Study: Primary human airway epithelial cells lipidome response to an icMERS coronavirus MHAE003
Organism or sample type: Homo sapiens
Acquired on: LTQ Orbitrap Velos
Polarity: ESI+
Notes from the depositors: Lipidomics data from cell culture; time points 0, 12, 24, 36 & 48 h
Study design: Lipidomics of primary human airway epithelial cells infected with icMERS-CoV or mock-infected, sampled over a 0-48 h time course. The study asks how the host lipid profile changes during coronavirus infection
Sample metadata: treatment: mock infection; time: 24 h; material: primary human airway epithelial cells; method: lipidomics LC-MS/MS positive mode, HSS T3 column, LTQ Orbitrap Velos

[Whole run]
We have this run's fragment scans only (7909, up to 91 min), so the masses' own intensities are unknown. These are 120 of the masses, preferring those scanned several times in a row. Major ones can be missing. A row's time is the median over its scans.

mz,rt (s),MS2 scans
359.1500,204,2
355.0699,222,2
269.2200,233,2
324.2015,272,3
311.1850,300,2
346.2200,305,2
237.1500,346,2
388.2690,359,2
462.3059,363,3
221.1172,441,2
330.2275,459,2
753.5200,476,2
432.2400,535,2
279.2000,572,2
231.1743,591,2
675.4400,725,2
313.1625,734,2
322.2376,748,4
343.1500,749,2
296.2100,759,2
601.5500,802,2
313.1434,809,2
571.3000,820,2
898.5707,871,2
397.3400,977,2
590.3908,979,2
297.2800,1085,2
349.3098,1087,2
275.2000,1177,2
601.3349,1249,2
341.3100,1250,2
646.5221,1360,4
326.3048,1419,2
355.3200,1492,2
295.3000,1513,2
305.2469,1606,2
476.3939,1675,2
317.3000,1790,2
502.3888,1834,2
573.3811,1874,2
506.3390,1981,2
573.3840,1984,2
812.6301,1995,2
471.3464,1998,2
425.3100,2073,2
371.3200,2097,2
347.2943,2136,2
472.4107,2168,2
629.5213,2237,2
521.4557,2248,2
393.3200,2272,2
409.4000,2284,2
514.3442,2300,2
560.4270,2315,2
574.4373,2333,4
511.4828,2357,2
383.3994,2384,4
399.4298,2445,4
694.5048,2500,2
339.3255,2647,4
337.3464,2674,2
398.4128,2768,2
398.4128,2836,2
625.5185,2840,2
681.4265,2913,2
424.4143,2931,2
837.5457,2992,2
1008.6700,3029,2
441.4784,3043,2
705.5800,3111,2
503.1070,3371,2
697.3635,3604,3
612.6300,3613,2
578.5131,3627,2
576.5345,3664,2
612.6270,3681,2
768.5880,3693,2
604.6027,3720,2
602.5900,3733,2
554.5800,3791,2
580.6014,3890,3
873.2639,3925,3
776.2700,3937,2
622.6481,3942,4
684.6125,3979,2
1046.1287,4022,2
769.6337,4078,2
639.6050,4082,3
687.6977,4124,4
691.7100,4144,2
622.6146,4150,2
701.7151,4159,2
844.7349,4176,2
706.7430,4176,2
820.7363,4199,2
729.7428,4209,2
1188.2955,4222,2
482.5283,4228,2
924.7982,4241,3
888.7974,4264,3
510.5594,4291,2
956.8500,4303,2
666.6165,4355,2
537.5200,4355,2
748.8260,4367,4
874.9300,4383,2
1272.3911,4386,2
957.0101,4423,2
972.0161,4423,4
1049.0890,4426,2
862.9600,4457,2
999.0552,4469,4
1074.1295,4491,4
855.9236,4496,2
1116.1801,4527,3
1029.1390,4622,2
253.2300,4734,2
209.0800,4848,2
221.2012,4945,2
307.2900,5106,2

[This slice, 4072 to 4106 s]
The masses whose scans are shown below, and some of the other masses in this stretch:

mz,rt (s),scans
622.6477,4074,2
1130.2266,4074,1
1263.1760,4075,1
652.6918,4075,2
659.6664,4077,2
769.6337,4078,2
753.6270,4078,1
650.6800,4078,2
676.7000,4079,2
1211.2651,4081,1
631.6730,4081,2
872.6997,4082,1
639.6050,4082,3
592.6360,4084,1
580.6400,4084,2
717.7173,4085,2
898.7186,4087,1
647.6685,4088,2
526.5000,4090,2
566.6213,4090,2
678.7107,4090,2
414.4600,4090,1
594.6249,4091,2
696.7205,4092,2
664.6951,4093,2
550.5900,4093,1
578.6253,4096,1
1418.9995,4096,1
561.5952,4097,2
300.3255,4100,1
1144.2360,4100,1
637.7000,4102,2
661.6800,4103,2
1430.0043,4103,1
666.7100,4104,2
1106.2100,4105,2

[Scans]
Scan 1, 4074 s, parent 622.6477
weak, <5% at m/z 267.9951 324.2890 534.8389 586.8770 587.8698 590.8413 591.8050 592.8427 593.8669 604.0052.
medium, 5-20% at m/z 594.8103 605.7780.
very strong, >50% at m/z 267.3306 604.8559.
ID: Tentative composition C41H84NO2+. This scan alone may not settle the call. Much of the strong signal is not assigned to this ion.

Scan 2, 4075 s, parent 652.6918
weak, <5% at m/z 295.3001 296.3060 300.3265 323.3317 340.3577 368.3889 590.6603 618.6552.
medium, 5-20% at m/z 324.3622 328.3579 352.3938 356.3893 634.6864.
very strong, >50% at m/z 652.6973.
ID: Reads as inorganic or metal-containing ion. This scan alone may not settle the call.

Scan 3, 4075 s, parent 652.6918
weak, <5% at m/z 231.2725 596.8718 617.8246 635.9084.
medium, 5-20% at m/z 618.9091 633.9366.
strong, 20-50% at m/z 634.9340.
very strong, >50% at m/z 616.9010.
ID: Reads as inorganic or metal-containing ion.

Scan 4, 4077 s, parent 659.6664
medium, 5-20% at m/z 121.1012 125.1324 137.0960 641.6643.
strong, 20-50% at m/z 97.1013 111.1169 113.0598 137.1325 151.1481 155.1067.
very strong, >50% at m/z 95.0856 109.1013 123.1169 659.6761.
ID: Candidate ion formulas, none certain: C45H87O2+, score 0.68. If C45H87O2+: fragment formulas: 641.6643 C45H85O+, 155.1067 C9H15O2+, 151.1481 C11H19+, 137.1325 C10H17+, 137.0960 C9H13O+, 125.1324 C9H17+, 123.1169 C9H15+, 121.1012 C9H13+, 113.0598 C6H9O2+, 111.1169 C8H15+, 109.1013 C8H13+, 97.1013 C7H13+, 95.0856 C7H11+. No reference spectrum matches.

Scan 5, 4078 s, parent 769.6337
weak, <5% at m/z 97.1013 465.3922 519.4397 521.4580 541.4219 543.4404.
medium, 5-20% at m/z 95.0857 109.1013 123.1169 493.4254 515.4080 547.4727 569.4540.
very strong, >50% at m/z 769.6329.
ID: Low-mass fragments fit 123.1169 C9H15+, 109.1013 C8H13+, 97.1013 C7H13+, 95.0857 C7H11+. No formula scored well. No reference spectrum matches.

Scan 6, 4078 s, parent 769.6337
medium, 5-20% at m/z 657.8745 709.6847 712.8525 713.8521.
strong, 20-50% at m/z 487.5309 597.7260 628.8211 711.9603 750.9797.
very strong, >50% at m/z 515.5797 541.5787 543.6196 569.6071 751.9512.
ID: Tentative composition C49H85O6+.

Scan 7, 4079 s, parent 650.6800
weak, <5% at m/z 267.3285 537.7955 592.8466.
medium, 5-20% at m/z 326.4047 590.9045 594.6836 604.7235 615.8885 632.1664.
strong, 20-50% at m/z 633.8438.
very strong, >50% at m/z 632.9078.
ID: Reads as inorganic or metal-containing ion. This scan alone may not settle the call.

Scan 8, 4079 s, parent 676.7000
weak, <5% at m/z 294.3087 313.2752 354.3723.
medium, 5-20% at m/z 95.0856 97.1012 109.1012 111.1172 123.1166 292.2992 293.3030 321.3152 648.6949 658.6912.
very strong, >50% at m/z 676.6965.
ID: Precursor loses H2O to 658.6912. Low-mass fragments fit 123.1166 C9H15+, 111.1172 C8H15+, 109.1012 C8H13+, 97.1012 C7H13+, 95.0856 C7H11+. No formula scored well. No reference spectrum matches.

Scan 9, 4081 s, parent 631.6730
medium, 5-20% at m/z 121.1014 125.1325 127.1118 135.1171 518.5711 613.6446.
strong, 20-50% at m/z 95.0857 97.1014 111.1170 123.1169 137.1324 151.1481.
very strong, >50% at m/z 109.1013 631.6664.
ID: Low-mass fragments fit 151.1481 C11H19+, 137.1324 C10H17+, 135.1171 C10H15+, 125.1325 C9H17+, 123.1169 C9H15+, 121.1014 C9H13+, 111.1170 C8H15+, 109.1013 C8H13+, 97.1014 C7H13+, 95.0857 C7H11+. Candidate ion formulas, none certain: C44H87O+, score 0.33. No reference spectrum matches.

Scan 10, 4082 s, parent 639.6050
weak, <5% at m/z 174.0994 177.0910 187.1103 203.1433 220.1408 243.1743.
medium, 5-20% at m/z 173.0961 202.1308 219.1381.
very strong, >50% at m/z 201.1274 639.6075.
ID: Candidate ion formulas, none certain: C44H79O2+, score 0.64; C39H79N2O4+, score 0.09. The first would be C44H78O2 as [M+H]+. If C44H79O2+: fragment formulas: 219.1381 C14H19O2+, 201.1274 C14H17O+, 173.0961 C12H13O+. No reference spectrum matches.

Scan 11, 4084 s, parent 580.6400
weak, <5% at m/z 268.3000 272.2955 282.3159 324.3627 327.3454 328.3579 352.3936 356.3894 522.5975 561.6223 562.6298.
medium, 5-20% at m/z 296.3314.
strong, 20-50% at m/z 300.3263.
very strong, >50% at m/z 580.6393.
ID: Likely formula C39H81NO ([M+H]+, ion C39H82NO+). Likely class: Organonitrogen compounds.
Fragment ions:
  m/z 580.6393 C39H82NO+ (precursor)
  m/z 562.6298 C39H80N+ (loss of H2O)
  m/z 522.5975 C36H76N+ (loss of C3H6O)
  m/z 328.3579 C21H46NO+
  m/z 324.3627 C22H46N+
  m/z 300.3263 C19H42NO+
  m/z 296.3314 C20H42N+
  m/z 282.3159 C19H40N+
  m/z 272.2955 C17H38NO+
  m/z 268.3000 C18H38N+

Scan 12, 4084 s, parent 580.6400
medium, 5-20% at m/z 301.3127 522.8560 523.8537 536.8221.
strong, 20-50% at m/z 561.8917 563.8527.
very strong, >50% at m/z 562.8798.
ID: The ion is C39H82NO+. This scan alone may not settle the call.

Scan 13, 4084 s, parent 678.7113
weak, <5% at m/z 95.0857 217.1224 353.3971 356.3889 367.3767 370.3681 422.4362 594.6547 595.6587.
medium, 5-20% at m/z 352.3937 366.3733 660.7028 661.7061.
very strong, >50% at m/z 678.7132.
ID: Reads as inorganic or metal-containing ion. This scan alone may not settle the call.

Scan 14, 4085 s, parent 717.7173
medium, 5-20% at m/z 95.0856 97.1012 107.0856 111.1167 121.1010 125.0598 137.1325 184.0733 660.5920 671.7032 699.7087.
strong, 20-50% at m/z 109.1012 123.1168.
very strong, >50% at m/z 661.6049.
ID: Precursor loses H2O to 699.7087. Low-mass fragments fit 137.1325 C10H17+, 123.1168 C9H15+, 121.1010 C9H13+, 111.1167 C8H15+, 109.1012 C8H13+, 107.0856 C8H11+, 97.1012 C7H13+, 95.0856 C7H11+. No formula scored well. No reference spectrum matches.

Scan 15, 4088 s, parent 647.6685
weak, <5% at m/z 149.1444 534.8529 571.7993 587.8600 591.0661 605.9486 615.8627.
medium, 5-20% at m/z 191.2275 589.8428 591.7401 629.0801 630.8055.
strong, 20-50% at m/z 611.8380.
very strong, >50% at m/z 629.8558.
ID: Tentative composition C44H87O2+. This scan alone may not settle the call.

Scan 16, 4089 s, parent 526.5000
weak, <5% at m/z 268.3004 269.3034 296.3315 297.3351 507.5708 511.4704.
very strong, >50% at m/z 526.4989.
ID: Reads as inorganic or metal-containing ion. This scan alone may not settle the call.

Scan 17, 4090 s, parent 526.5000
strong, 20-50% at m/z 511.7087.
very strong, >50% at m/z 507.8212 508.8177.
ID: Reads as inorganic or metal-containing ion. This scan alone may not settle the call.

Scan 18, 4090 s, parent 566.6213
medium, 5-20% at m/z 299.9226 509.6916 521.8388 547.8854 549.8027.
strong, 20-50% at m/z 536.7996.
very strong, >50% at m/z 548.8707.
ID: Reads as inorganic or metal-containing ion. This scan alone may not settle the call.

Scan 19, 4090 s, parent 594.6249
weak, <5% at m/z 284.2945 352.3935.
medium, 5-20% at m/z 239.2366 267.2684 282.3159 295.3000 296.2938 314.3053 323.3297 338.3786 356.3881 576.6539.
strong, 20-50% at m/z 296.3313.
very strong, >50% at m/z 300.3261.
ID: Reads as inorganic or metal-containing ion. This scan alone may not settle the call.

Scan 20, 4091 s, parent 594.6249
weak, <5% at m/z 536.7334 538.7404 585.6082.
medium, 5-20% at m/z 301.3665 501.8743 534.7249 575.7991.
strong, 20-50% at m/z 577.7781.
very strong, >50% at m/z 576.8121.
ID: Reads as inorganic or metal-containing ion. This scan alone may not settle the call.

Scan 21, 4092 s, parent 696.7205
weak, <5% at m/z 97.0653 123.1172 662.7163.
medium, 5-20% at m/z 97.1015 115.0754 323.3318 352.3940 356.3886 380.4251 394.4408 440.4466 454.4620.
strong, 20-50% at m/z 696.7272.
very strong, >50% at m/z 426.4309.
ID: Low-mass fragments fit 97.1015 C7H13+. Candidate ion formulas, none certain: C45H94NO3+, score 0.44. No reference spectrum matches.

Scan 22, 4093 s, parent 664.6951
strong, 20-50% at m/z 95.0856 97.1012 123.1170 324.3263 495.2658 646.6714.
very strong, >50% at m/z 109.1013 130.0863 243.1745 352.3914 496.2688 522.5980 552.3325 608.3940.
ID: Tentative composition C44H90NO2+.

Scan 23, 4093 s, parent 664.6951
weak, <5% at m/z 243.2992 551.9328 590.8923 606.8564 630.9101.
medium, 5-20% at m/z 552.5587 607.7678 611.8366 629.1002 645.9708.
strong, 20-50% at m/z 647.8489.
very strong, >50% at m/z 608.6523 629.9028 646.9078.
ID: Tentative composition C44H90NO2+. This scan alone may not settle the call.

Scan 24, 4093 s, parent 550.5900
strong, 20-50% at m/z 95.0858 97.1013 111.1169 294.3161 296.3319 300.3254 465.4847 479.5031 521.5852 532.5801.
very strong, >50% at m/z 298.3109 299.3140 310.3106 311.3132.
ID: Tentative composition C37H76NO+. This scan alone may not settle the call.
Fragment ions:
  m/z 532.5801 C37H74N+ (loss of H2O)
  m/z 310.3106 C20H40NO+
  m/z 300.3254 C19H42NO+
  m/z 298.3109 C19H40NO+
  m/z 296.3319 C20H42N+
  m/z 294.3161 C20H40N+
  m/z 111.1169 C8H15+
  m/z 97.1013 C7H13+
  m/z 95.0858 C7H11+

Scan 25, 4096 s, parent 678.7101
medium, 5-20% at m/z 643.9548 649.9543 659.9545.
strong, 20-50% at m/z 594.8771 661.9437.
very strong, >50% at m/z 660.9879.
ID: Reads as inorganic or metal-containing ion. This scan alone may not settle the call.

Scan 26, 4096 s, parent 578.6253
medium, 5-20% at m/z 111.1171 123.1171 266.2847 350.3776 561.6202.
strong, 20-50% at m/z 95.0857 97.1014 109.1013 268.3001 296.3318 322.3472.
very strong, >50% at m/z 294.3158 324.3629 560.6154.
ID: Likely formula C39H79NO ([M+H]+, ion C39H80NO+).
Fragment ions:
  m/z 560.6154 C39H78N+ (loss of H2O)
  m/z 350.3776 C24H48N+
  m/z 324.3629 C22H46N+
  m/z 322.3472 C22H44N+
  m/z 296.3318 C20H42N+
  m/z 294.3158 C20H40N+
  m/z 268.3001 C18H38N+
  m/z 266.2847 C18H36N+
  m/z 123.1171 C9H15+
  m/z 111.1171 C8H15+
  m/z 109.1013 C8H13+
  m/z 97.1014 C7H13+
  m/z 95.0857 C7H11+

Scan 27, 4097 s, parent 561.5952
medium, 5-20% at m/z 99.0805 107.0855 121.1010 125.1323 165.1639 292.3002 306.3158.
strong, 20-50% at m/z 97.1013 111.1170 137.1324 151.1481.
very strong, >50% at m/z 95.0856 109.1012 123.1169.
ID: The ion is C39H77O+. This ion alone may not settle the call.
Fragment ions:
  m/z 165.1639 C12H21+
  m/z 151.1481 C11H19+
  m/z 137.1324 C10H17+
  m/z 125.1323 C9H17+
  m/z 123.1169 C9H15+
  m/z 121.1010 C9H13+
  m/z 111.1170 C8H15+
  m/z 109.1012 C8H13+
  m/z 107.0855 C8H11+
  m/z 99.0805 C6H11O+
  m/z 97.1013 C7H13+
  m/z 95.0856 C7H11+

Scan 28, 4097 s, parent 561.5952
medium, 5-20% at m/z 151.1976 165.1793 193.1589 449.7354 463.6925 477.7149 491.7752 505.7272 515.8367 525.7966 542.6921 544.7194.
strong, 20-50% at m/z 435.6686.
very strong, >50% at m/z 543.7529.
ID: The ion is C39H77O+. This ion alone may not settle the call.

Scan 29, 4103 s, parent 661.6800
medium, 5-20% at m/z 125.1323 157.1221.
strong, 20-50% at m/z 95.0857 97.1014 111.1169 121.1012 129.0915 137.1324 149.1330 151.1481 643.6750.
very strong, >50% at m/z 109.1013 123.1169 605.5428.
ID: Low-mass fragments fit 151.1481 C11H19+, 149.1330 C11H17+, 137.1324 C10H17+, 129.0915 C7H13O2+, 125.1323 C9H17+, 123.1169 C9H15+, 121.1012 C9H13+, 111.1169 C8H15+, 109.1013 C8H13+, 97.1014 C7H13+, 95.0857 C7H11+. No formula scored well. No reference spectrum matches.

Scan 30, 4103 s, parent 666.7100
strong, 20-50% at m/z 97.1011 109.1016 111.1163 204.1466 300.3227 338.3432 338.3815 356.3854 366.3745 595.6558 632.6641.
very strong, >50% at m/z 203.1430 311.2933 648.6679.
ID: Low-mass fragments fit 111.1163 C8H15+, 109.1016 C8H13+, 97.1011 C7H13+. No formula scored well. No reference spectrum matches.

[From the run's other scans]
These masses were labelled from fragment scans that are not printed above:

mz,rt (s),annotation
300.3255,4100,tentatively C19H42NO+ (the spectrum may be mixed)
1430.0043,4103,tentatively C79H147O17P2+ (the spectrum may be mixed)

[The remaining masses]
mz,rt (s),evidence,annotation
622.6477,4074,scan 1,tentatively C41H84NO2+ (the spectrum may be mixed)
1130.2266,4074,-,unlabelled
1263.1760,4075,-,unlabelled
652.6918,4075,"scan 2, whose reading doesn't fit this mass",unlabelled
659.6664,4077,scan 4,unlabelled
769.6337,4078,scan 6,tentatively C49H85O6+
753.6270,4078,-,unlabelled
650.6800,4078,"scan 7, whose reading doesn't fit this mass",unlabelled
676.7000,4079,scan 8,unlabelled
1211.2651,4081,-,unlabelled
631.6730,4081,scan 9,unlabelled
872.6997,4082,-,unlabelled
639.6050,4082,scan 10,unlabelled
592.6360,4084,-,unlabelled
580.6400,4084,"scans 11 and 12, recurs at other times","probably C39H81NO [M+H]+ (perhaps background, or a peak's tail)"
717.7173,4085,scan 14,unlabelled
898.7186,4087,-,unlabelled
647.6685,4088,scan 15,tentatively C44H87O2+
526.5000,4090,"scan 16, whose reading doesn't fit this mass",unlabelled
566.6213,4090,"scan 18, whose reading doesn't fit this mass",unlabelled
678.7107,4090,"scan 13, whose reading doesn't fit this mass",unlabelled
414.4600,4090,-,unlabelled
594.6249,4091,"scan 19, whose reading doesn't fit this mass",unlabelled
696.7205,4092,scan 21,unlabelled
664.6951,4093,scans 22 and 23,tentatively C44H90NO2+
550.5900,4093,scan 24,tentatively C37H76NO+
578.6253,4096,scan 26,probably C39H79NO [M+H]+
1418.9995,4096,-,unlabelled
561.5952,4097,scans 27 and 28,probably C39H77O+
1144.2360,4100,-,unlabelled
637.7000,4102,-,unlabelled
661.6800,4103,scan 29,unlabelled
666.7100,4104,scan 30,unlabelled
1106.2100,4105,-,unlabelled